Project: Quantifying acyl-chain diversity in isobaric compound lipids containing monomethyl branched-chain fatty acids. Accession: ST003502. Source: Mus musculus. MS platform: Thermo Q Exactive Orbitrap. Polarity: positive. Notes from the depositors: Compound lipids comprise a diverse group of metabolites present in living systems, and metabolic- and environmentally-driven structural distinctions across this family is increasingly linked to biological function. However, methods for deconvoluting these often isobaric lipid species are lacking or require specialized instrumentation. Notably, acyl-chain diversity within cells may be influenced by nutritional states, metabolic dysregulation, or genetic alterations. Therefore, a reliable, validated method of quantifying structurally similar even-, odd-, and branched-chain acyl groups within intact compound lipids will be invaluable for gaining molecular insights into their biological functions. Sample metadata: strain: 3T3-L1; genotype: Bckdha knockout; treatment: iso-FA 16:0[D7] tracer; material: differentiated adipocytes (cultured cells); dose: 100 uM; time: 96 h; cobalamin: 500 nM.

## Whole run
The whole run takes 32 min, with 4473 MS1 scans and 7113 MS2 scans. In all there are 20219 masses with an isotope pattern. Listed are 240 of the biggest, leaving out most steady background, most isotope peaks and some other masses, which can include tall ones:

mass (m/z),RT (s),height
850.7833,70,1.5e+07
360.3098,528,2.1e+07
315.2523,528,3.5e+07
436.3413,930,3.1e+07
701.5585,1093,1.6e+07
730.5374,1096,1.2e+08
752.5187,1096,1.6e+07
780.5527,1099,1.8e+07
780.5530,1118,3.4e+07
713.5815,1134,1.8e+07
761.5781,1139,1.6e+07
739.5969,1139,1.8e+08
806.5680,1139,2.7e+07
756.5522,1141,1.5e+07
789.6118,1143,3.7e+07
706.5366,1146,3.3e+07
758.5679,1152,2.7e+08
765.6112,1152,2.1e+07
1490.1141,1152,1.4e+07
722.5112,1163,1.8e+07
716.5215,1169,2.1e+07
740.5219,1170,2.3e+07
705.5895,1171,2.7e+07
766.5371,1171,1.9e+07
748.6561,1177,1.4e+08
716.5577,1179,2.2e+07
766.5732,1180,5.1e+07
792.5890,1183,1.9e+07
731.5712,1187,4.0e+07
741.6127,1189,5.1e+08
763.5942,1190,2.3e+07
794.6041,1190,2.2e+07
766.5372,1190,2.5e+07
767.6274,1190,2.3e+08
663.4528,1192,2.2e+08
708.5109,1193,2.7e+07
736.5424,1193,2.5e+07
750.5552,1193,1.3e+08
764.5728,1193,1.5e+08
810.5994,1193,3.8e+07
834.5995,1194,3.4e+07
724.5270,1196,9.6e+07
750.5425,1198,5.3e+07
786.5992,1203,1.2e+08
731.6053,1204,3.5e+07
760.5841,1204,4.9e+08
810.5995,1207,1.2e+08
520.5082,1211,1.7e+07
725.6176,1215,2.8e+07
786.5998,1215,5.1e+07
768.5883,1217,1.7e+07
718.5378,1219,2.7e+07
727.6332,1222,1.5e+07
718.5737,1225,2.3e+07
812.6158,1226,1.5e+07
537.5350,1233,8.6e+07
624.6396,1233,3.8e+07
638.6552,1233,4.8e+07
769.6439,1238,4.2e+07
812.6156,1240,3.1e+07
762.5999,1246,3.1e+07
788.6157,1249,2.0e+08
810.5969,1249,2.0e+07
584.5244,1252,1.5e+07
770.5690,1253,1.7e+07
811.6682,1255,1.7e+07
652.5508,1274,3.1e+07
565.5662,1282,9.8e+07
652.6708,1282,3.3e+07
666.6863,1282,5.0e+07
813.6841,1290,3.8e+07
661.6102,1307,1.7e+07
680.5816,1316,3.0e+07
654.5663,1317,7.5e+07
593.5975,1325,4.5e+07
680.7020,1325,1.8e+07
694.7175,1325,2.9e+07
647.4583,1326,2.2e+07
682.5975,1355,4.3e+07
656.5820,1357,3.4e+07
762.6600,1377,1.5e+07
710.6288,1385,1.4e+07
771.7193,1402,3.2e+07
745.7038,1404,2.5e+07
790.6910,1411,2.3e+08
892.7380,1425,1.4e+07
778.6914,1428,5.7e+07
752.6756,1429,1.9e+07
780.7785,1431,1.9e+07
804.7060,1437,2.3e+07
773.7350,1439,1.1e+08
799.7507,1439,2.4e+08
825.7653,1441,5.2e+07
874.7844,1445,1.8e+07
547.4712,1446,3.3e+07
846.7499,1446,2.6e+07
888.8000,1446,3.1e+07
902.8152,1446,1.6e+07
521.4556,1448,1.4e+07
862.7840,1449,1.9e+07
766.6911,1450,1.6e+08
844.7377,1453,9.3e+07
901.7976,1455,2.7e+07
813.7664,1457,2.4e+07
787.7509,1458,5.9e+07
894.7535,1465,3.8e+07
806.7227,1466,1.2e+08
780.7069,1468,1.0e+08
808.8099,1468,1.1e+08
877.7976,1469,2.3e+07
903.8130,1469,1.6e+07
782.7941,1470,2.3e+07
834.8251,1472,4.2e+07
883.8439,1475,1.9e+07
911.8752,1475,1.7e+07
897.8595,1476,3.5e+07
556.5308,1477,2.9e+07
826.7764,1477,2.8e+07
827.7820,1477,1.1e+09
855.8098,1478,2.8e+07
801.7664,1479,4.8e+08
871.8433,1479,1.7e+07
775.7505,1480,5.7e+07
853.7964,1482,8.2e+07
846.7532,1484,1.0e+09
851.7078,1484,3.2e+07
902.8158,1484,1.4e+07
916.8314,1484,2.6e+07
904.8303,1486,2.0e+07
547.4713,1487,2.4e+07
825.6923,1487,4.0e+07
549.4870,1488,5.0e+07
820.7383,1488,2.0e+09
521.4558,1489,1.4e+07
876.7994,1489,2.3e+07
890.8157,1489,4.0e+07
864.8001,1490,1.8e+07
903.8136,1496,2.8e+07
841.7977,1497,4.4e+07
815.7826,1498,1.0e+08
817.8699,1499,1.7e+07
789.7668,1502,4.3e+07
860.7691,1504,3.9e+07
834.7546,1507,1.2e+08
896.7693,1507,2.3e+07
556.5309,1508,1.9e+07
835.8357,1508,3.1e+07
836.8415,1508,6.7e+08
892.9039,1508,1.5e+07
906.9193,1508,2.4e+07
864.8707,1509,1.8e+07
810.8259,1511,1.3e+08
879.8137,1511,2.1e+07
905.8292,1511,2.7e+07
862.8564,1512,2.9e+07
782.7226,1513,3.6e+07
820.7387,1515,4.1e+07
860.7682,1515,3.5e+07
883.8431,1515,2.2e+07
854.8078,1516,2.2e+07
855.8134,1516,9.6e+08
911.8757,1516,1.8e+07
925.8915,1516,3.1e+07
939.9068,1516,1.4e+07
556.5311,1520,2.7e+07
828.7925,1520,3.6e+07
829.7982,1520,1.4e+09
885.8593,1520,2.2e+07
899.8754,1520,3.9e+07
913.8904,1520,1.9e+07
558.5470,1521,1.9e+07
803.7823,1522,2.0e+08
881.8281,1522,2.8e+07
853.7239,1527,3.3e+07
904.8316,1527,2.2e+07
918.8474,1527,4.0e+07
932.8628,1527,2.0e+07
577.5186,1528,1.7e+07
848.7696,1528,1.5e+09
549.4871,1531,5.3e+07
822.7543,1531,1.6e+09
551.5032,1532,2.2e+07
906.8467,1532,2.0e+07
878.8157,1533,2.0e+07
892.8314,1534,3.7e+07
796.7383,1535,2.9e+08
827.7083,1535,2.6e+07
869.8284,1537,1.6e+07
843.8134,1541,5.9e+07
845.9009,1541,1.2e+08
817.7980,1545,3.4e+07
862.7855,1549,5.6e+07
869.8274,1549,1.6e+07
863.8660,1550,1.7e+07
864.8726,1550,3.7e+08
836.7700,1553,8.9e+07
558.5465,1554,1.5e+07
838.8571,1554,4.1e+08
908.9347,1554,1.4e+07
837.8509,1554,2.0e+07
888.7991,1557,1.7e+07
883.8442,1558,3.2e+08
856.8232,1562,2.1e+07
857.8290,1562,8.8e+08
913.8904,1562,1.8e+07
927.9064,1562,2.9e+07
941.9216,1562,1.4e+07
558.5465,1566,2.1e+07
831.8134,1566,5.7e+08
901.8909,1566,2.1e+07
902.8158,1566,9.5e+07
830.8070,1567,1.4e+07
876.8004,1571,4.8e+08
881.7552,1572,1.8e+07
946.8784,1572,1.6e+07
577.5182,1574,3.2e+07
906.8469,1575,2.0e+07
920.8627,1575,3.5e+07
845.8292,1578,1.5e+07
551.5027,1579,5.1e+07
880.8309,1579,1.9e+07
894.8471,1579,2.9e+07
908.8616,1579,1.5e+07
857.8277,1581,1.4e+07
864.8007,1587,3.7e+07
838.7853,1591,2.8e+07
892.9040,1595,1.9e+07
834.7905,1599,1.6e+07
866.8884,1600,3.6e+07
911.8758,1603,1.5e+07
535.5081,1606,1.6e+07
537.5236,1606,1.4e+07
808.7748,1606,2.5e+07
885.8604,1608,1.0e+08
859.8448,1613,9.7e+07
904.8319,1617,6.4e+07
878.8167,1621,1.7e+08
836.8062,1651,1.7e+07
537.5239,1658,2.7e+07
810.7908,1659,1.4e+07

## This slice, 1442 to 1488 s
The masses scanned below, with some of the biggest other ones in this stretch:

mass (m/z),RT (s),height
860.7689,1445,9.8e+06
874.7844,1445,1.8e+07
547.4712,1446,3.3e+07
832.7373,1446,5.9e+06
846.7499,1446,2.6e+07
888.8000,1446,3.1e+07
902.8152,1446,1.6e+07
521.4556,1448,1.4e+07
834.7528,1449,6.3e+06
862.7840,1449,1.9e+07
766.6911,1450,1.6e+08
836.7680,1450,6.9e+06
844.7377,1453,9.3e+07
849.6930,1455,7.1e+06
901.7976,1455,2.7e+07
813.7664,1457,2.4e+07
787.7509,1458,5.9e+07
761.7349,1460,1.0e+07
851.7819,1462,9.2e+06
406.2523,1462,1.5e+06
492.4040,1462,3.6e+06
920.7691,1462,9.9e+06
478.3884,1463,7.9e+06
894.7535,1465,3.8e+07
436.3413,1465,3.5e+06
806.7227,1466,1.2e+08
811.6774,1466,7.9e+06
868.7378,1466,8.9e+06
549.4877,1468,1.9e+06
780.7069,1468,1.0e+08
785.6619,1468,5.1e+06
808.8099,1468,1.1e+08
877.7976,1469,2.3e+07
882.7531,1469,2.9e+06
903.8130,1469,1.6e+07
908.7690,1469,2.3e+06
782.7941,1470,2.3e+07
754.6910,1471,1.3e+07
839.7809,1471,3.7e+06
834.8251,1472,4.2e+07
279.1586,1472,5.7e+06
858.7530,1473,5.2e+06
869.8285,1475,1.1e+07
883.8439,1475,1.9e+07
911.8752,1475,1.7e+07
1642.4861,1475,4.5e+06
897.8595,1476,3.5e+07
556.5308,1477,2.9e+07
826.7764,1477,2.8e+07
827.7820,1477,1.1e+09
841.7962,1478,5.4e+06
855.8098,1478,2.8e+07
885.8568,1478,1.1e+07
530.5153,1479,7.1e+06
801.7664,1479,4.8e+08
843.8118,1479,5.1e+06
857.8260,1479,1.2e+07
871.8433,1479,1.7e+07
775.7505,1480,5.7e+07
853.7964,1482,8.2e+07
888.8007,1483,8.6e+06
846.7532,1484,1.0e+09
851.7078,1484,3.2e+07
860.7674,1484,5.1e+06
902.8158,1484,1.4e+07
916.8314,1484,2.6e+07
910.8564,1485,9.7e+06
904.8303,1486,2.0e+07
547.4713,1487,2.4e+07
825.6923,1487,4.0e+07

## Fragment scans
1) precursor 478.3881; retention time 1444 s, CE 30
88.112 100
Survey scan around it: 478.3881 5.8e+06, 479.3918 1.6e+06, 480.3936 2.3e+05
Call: Ion formula probably C29H52NO4+. Confidence 0.88. Class: Steroids and steroid derivatives. A better scan would help confirm this.
Fragment ions: 88.112 = C5H14N+

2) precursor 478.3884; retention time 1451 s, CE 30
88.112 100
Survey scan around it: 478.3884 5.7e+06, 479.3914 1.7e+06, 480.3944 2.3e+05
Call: Ion formula probably C29H52NO4+. Confidence 0.82. Class: Steroids and steroid derivatives.
Fragment ions: 88.112 = C5H14N+

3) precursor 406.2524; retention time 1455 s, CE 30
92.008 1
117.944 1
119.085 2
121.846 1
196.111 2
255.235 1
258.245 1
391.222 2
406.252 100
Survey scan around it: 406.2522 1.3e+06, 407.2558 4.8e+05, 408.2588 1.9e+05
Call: Ion formula C30H32N+; adduct and structure open. A better scan would help confirm this.

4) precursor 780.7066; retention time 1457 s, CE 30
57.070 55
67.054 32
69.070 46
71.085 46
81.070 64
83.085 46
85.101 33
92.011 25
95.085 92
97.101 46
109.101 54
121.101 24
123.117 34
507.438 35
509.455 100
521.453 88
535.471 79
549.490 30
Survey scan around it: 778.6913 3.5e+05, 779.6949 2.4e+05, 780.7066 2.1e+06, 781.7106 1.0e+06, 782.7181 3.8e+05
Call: triacylglycerol; TG 45:1; C48H90O6; [M+NH4]+.
Fragment ions: 57.070 = C4H9+; 67.054 = C5H7+; 69.070 = C5H9+; 71.085 = C5H11+; 81.070 = C6H9+; 83.085 = C6H11+; 85.101 = C6H13+; 95.085 = C7H11+; 97.101 = C7H13+; 109.101 = C8H13+; 121.101 = C9H13+; 123.117 = C9H15+; 507.438 = C32H59O4+; 509.455 = C32H61O4+; 535.471 = C34H63O4+

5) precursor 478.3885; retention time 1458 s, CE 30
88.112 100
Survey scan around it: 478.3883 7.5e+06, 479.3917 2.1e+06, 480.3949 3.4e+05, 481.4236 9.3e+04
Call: Ion formula probably C29H52NO4+. Confidence 0.88. Class: Steroids and steroid derivatives. A better scan would help confirm this.
Fragment ions: 88.112 = C5H14N+

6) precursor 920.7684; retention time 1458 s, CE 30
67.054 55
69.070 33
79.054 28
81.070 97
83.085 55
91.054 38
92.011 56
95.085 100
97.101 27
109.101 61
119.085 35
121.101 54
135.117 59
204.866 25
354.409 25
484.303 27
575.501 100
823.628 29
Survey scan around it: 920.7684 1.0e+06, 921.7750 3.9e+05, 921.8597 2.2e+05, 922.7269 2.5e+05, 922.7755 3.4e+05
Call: Ion formula C59H102NO6+; adduct and structure open. Confidence 0.90. Class: Glycerolipids.
Fragment ions: 67.054 = C5H7+; 69.070 = C5H9+; 79.054 = C6H7+; 81.070 = C6H9+; 83.085 = C6H11+; 91.054 = C7H7+; 95.085 = C7H11+; 97.101 = C7H13+; 109.101 = C8H13+; 119.085 = C9H11+; 121.101 = C9H13+; 135.117 = C10H15+; 354.409 = C24H52N+; 484.303 = C29H42NO5+; 575.501 = C37H67O4+

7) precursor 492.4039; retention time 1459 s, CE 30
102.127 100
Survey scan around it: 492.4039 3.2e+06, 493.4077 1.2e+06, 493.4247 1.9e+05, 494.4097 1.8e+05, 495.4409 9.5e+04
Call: Ion formula probably C30H54NO4+. Confidence 0.81.

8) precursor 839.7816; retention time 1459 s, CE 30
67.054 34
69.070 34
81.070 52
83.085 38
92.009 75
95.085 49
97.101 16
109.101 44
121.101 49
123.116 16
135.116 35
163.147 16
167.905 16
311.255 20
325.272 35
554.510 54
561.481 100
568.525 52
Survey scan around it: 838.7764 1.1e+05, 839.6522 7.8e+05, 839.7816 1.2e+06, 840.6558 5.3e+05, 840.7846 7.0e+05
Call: By mass alone: 135.116 C10H15+, 123.116 C9H15+, 121.101 C9H13+, 109.101 C8H13+, 97.101 C7H13+, 95.085 C7H11+, 83.085 C6H11+, 81.070 C6H9+, 69.070 C5H9+, 67.054 C5H7+. No confident formula. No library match.

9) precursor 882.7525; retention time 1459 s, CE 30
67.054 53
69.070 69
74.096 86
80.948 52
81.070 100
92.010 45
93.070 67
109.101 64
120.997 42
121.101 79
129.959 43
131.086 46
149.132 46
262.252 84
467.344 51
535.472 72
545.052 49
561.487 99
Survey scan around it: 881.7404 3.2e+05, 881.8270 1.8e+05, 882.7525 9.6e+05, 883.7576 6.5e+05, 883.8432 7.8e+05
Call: Ion formula probably C56H100NO6+. Confidence 0.84. Class: Glycerolipids.
Fragment ions: 67.054 = C5H7+; 69.070 = C5H9+; 81.070 = C6H9+; 93.070 = C7H9+; 109.101 = C8H13+; 121.101 = C9H13+; 131.086 = C10H11+; 149.132 = C11H17+; 262.252 = C18H32N+; 535.472 = C34H63O4+; 561.487 = C36H65O4+

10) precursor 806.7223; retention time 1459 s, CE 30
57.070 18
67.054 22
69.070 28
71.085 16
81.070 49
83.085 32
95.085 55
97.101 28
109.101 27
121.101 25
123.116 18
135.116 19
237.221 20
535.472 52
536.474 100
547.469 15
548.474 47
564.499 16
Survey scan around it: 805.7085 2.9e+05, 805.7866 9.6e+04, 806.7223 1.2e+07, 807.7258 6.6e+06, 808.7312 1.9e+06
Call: triacylglycerol; TG 47:2; C50H92O6; [M+NH4]+. Sum composition; the individual chains are not resolved.
Fragment ions: 57.070 = C4H9+; 67.054 = C5H7+; 69.070 = C5H9+; 71.085 = C5H11+; 81.070 = C6H9+; 83.085 = C6H11+; 95.085 = C7H11+; 97.101 = C7H13+; 109.101 = C8H13+; 121.101 = C9H13+; 123.116 = C9H15+; 135.116 = C10H15+; 237.221 = C16H29O+; 535.472 = C34H63O4+; 547.469 = C35H63O4+

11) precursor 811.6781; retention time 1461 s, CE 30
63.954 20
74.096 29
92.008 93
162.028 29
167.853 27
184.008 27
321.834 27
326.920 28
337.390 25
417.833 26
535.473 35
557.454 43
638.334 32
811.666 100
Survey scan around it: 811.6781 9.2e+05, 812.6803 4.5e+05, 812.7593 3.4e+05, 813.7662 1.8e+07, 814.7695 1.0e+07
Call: Comes out with scan 10, and together they fit one molecule, C50H92O6, as [M+NH4]+ there and [M+Na]+ here. The ion is then C50H92NaO6+.

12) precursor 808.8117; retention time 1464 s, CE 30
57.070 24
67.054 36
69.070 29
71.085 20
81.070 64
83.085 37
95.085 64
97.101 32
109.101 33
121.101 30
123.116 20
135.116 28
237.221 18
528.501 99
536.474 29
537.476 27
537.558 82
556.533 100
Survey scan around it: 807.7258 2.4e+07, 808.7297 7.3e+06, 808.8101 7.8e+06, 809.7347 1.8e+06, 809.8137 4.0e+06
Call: By mass alone: 135.116 C10H15+, 123.116 C9H15+, 121.101 C9H13+, 109.101 C8H13+, 97.101 C7H13+, 95.085 C7H11+, 83.085 C6H11+, 81.070 C6H9+, 71.085 C5H11+, 69.070 C5H9+, 67.054 C5H7+, 57.070 C4H9+. No confident formula. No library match.

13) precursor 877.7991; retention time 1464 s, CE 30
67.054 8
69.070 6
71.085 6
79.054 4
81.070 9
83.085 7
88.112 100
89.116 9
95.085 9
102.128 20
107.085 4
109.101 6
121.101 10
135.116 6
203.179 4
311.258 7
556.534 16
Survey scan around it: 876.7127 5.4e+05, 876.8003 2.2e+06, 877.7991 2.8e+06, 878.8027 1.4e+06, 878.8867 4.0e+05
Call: By mass alone: 135.116 C10H15+, 121.101 C9H13+, 109.101 C8H13+, 102.128 C6H16N+, 95.085 C7H11+, 88.112 C5H14N+, 83.085 C6H11+, 81.070 C6H9+, 71.085 C5H11+, 69.070 C5H9+, 67.054 C5H7+. No confident formula. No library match.

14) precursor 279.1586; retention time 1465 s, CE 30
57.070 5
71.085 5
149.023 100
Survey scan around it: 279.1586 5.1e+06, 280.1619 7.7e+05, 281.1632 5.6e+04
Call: [M+H]+ of C16H22O4; best candidate, uncertain: MEHP, CCCCC(CC)COC(=O)c1ccccc1C(=O)O. Confidence 0.66.
Candidates for C16H22O4 [M+H]+, with the chance of each: MEHP, CCCCC(CC)COC(=O)c1ccccc1C(=O)O 66%; Octyl hydrogen phthalate, CCCCCCCCOC(=O)c1ccccc1C(=O)O 4%; not listed 30%
Fragment ions: 57.070 = C4H9+; 71.085 = C5H11+; 149.023 = C8H5O3+ (loss of C8H18O)

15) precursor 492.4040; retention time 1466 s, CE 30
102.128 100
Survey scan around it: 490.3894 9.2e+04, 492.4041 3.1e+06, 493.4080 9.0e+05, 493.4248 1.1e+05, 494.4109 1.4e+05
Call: Ion formula probably C30H54NO4+. Confidence 0.81.

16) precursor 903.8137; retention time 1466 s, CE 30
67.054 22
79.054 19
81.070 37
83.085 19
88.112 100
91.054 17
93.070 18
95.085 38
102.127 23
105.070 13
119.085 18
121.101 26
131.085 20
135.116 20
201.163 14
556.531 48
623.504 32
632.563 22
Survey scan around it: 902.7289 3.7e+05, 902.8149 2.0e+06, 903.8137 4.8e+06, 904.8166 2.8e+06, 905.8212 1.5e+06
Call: By mass alone: 135.116 C10H15+, 131.085 C10H11+, 121.101 C9H13+, 119.085 C9H11+, 105.070 C8H9+, 102.127 C6H16N+, 95.085 C7H11+, 93.070 C7H9+, 91.054 C7H7+, 88.112 C5H14N+, 83.085 C6H11+, 81.070 C6H9+, 79.054 C6H7+, 67.054 C5H7+. Often a marker: 91.054 (benzyl or tropylium); isomers are possible. No confident formula. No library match.

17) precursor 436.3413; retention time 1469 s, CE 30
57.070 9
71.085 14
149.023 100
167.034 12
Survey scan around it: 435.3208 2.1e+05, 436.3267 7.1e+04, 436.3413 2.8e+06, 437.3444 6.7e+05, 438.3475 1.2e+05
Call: C26H46NO4+; most likely C26H42O4 as [M+NH4]+. No structure assigned. Confidence 0.93. Class: Benzene and substituted derivatives.
Candidates for C26H42O4 [M+NH4]+, with the chance of each: Dinonyl phthalate, CCCCCCCCCOC(=O)c1ccccc1C(=O)OCCCCCCCCC 11%; Octyl decyl phthalate, CCCCCCCCCCOC(=O)c1ccccc1C(=O)OCCCCCCCC 5%; 1-O-heptyl 2-O-undecyl benzene-1,2-dicarboxylate, CCCCCCCCCCCOC(=O)c1ccccc1C(=O)OCCCCCCC 4%; bis(2-ethylheptyl) benzene-1,2-dicarboxylate, CCCCCC(CC)COC(=O)c1ccccc1C(=O)OCC(CC)CCCCC 3%; not listed 77%
Fragment ions: 57.070 = C4H9+; 71.085 = C5H11+; 149.023 = C8H5O3+; 167.034 = C8H7O4+

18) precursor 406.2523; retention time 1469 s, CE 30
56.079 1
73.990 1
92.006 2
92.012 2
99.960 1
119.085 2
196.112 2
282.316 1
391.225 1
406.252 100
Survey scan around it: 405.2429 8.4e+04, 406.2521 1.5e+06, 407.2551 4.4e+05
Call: Ion formula C30H32N+; adduct and structure open. A better scan would help confirm this.

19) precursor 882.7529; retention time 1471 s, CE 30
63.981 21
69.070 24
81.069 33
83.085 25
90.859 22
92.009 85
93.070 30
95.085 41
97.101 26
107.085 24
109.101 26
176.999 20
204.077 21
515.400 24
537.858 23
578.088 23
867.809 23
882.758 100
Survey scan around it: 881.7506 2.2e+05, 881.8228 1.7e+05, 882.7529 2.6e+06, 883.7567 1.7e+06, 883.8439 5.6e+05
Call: By mass alone: 109.101 C8H13+, 97.101 C7H13+, 95.085 C7H11+, 93.070 C7H9+, 83.085 C6H11+, 81.069 C6H9+, 69.070 C5H9+. No confident formula. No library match.

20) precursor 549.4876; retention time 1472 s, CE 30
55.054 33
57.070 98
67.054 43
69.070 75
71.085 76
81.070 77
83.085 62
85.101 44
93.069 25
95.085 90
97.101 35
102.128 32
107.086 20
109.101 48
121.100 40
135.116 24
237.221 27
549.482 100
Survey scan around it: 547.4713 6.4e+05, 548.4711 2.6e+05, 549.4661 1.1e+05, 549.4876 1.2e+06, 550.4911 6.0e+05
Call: By mass alone: 135.116 C10H15+, 121.100 C9H13+, 109.101 C8H13+, 107.086 C8H11+, 102.128 C6H16N+, 97.101 C7H13+, 95.085 C7H11+, 93.069 C7H9+, 85.101 C6H13+, 83.085 C6H11+, 81.070 C6H9+, 71.085 C5H11+, 69.070 C5H9+, 67.054 C5H7+, 57.070 C4H9+, 55.054 C4H7+. No confident formula. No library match.

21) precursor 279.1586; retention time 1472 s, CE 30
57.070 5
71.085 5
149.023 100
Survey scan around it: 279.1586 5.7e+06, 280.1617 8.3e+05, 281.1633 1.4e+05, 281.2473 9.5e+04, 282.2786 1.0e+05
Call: [M+H]+ of C16H22O4; best candidate, uncertain: MEHP, CCCCC(CC)COC(=O)c1ccccc1C(=O)O. Confidence 0.67. Class: Benzene and substituted derivatives.
Candidates for C16H22O4 [M+H]+, with the chance of each: MEHP, CCCCC(CC)COC(=O)c1ccccc1C(=O)O 67%; Octyl hydrogen phthalate, CCCCCCCCOC(=O)c1ccccc1C(=O)O 4%; not listed 29%
Fragment ions: 57.070 = C4H9+; 71.085 = C5H11+; 149.023 = C8H5O3+ (loss of C8H18O)

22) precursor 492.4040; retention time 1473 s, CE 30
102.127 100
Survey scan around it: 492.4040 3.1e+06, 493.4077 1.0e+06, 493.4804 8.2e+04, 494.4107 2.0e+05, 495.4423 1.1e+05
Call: Ion formula probably C30H54NO4+. Confidence 0.81.

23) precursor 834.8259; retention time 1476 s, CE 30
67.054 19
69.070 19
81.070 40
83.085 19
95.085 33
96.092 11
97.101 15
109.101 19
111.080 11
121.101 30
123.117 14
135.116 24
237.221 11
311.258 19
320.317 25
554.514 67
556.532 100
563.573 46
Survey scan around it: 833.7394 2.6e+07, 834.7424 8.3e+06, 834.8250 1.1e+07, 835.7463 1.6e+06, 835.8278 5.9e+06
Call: By mass alone: 135.116 C10H15+, 123.117 C9H15+, 121.101 C9H13+, 111.080 C7H11O+, 109.101 C8H13+, 97.101 C7H13+, 95.085 C7H11+, 83.085 C6H11+, 81.070 C6H9+, 69.070 C5H9+, 67.054 C5H7+. No confident formula. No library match.

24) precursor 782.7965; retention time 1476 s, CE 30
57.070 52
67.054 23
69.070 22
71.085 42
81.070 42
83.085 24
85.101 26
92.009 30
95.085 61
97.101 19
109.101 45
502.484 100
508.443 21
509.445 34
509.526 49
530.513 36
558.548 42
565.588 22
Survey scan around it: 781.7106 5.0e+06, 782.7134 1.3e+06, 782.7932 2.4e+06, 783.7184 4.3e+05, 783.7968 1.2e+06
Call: By mass alone: 109.101 C8H13+, 97.101 C7H13+, 95.085 C7H11+, 85.101 C6H13+, 83.085 C6H11+, 81.070 C6H9+, 71.085 C5H11+, 69.070 C5H9+, 67.054 C5H7+, 57.070 C4H9+. No confident formula. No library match.

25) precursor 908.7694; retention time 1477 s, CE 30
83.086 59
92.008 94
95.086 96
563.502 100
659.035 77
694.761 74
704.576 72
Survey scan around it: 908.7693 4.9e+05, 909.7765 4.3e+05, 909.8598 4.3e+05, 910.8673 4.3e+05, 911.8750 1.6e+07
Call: Ion formula probably C58H102NO6+.

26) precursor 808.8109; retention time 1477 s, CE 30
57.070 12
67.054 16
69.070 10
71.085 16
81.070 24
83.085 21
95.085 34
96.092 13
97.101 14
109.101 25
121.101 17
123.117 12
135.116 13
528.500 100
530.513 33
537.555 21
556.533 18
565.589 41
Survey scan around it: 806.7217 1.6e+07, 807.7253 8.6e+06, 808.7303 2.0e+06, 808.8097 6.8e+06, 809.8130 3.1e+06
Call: Ion formula probably C52H106NO4+. A better scan would help confirm this. Confidence 0.75.
Fragment ions: 57.070 = C4H9+; 67.054 = C5H7+; 69.070 = C5H9+; 71.085 = C5H11+; 81.070 = C6H9+; 83.085 = C6H11+; 95.085 = C7H11+; 97.101 = C7H13+; 109.101 = C8H13+; 121.101 = C9H13+; 123.117 = C9H15+; 135.116 = C10H15+; 530.513 = C32H68NO4+; 565.589 = C38H77O2+

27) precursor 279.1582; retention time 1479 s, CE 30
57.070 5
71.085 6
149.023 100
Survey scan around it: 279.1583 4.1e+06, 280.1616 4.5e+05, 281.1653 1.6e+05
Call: [M+H]+ of C16H22O4; best candidate, uncertain: MEHP, CCCCC(CC)COC(=O)c1ccccc1C(=O)O. Confidence 0.66. Class: Benzene and substituted derivatives.
Candidates for C16H22O4 [M+H]+, with the chance of each: MEHP, CCCCC(CC)COC(=O)c1ccccc1C(=O)O 66%; Octyl hydrogen phthalate, CCCCCCCCOC(=O)c1ccccc1C(=O)O 4%; not listed 30%
Fragment ions: 57.070 = C4H9+; 71.085 = C5H11+; 149.023 = C8H5O3+ (loss of C8H18O)

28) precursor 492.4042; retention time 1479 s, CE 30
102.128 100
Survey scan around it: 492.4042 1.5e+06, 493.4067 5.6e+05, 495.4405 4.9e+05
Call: Ion formula probably C30H54NO4+. Confidence 0.74.
Fragment ions: 102.128 = C6H16N+

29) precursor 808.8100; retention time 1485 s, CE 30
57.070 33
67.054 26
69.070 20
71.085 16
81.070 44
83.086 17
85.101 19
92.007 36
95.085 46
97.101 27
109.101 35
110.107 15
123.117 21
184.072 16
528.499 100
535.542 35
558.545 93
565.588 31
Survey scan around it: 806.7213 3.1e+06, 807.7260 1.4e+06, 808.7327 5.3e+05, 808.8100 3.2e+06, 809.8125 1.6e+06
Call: Ion formula probably C52H106NO4+. Confidence 0.77.
Fragment ions: 57.070 = C4H9+; 67.054 = C5H7+; 69.070 = C5H9+; 71.085 = C5H11+; 81.070 = C6H9+; 83.086 = C6H11+; 85.101 = C6H13+; 95.085 = C7H11+; 97.101 = C7H13+; 109.101 = C8H13+; 123.117 = C9H15+; 528.499 = C32H66NO4+; 535.542 = C36H71O2+; 558.545 = C34H72NO4+; 565.588 = C38H77O2+

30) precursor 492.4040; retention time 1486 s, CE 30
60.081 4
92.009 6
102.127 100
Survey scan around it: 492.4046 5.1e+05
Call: Ion formula probably C30H54NO4+. Confidence 0.74.
Fragment ions: 60.081 = C3H10N+; 102.127 = C6H16N+

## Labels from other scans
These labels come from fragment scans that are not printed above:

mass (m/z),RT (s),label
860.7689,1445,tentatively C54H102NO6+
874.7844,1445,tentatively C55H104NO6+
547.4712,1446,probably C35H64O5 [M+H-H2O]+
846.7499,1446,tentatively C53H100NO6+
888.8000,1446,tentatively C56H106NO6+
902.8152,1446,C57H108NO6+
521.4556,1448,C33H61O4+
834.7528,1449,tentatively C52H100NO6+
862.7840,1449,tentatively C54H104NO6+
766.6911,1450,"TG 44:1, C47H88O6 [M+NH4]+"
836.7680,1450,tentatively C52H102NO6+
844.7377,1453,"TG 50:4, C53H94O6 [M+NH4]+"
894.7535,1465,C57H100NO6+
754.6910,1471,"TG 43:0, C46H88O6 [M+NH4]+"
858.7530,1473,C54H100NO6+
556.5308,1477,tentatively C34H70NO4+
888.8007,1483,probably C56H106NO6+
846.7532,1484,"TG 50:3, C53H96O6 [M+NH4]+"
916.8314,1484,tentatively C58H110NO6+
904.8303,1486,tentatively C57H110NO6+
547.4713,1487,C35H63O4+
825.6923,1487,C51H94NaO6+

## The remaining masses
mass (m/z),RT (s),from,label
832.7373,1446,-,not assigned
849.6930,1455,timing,probably [M+Na]+ of the molecule that gives 844.7377 (TG 50:4)
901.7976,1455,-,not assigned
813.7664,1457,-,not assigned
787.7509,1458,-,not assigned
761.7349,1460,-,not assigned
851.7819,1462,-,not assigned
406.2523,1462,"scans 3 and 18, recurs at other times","probably C30H32N+ (perhaps background, or a peak's tail)"
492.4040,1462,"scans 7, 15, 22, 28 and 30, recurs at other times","tentatively C30H54NO4+ (perhaps background, or a peak's tail)"
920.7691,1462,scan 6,C59H102NO6+
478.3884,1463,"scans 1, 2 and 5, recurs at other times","tentatively C29H52NO4+ (perhaps background, or a peak's tail)"
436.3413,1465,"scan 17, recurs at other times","probably C26H42O4 [M+NH4]+ (perhaps background, or a peak's tail)"
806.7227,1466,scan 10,"TG 47:2, C50H92O6 [M+NH4]+"
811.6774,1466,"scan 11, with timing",probably [M+Na]+ of the molecule that gives 806.7227 (TG 47:2)
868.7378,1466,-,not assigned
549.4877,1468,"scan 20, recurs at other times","not assigned (perhaps background, or a peak's tail)"
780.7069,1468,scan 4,"TG 45:1, C48H90O6 [M+NH4]+"
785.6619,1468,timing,probably [M+Na]+ of the molecule that gives 780.7069 (TG 45:1)
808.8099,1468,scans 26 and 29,tentatively C52H106NO4+
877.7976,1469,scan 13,not assigned
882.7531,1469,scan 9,tentatively C56H100NO6+
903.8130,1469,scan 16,not assigned
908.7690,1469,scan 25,tentatively C58H102NO6+
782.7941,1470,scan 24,not assigned
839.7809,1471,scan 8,not assigned
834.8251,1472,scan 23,not assigned
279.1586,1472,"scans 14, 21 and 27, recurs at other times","tentatively MEHP, C16H22O4 [M+H]+, usually a lab contaminant (perhaps background, or a peak's tail)"
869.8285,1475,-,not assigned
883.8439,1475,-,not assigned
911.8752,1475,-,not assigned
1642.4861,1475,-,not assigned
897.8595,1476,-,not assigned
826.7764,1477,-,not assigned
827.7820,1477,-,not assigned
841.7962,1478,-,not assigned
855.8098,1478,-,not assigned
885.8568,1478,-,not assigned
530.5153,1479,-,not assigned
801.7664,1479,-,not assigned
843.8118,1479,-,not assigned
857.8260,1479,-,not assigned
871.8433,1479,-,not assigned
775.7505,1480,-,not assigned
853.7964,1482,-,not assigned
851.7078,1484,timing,probably [M+Na]+ of the molecule that gives 846.7532 (TG 50:3)
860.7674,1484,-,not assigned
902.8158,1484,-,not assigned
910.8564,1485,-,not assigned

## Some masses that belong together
- At 1453 s, 2 masses probably come from one molecule, TG 50:4 (C53H94O6): 844.7377 [M+NH4]+ and 849.6930 [M+Na]+.
- At 1466 s, 2 masses probably come from one molecule, TG 47:2 (C50H92O6): 806.7227 [M+NH4]+ and 811.6774 [M+Na]+.
- At 1468 s, 2 masses probably come from one molecule, TG 45:1 (C48H90O6): 780.7069 [M+NH4]+ and 785.6619 [M+Na]+.
- At 1484 s, 2 masses probably come from one molecule, TG 50:3 (C53H96O6): 846.7532 [M+NH4]+ and 851.7078 [M+Na]+.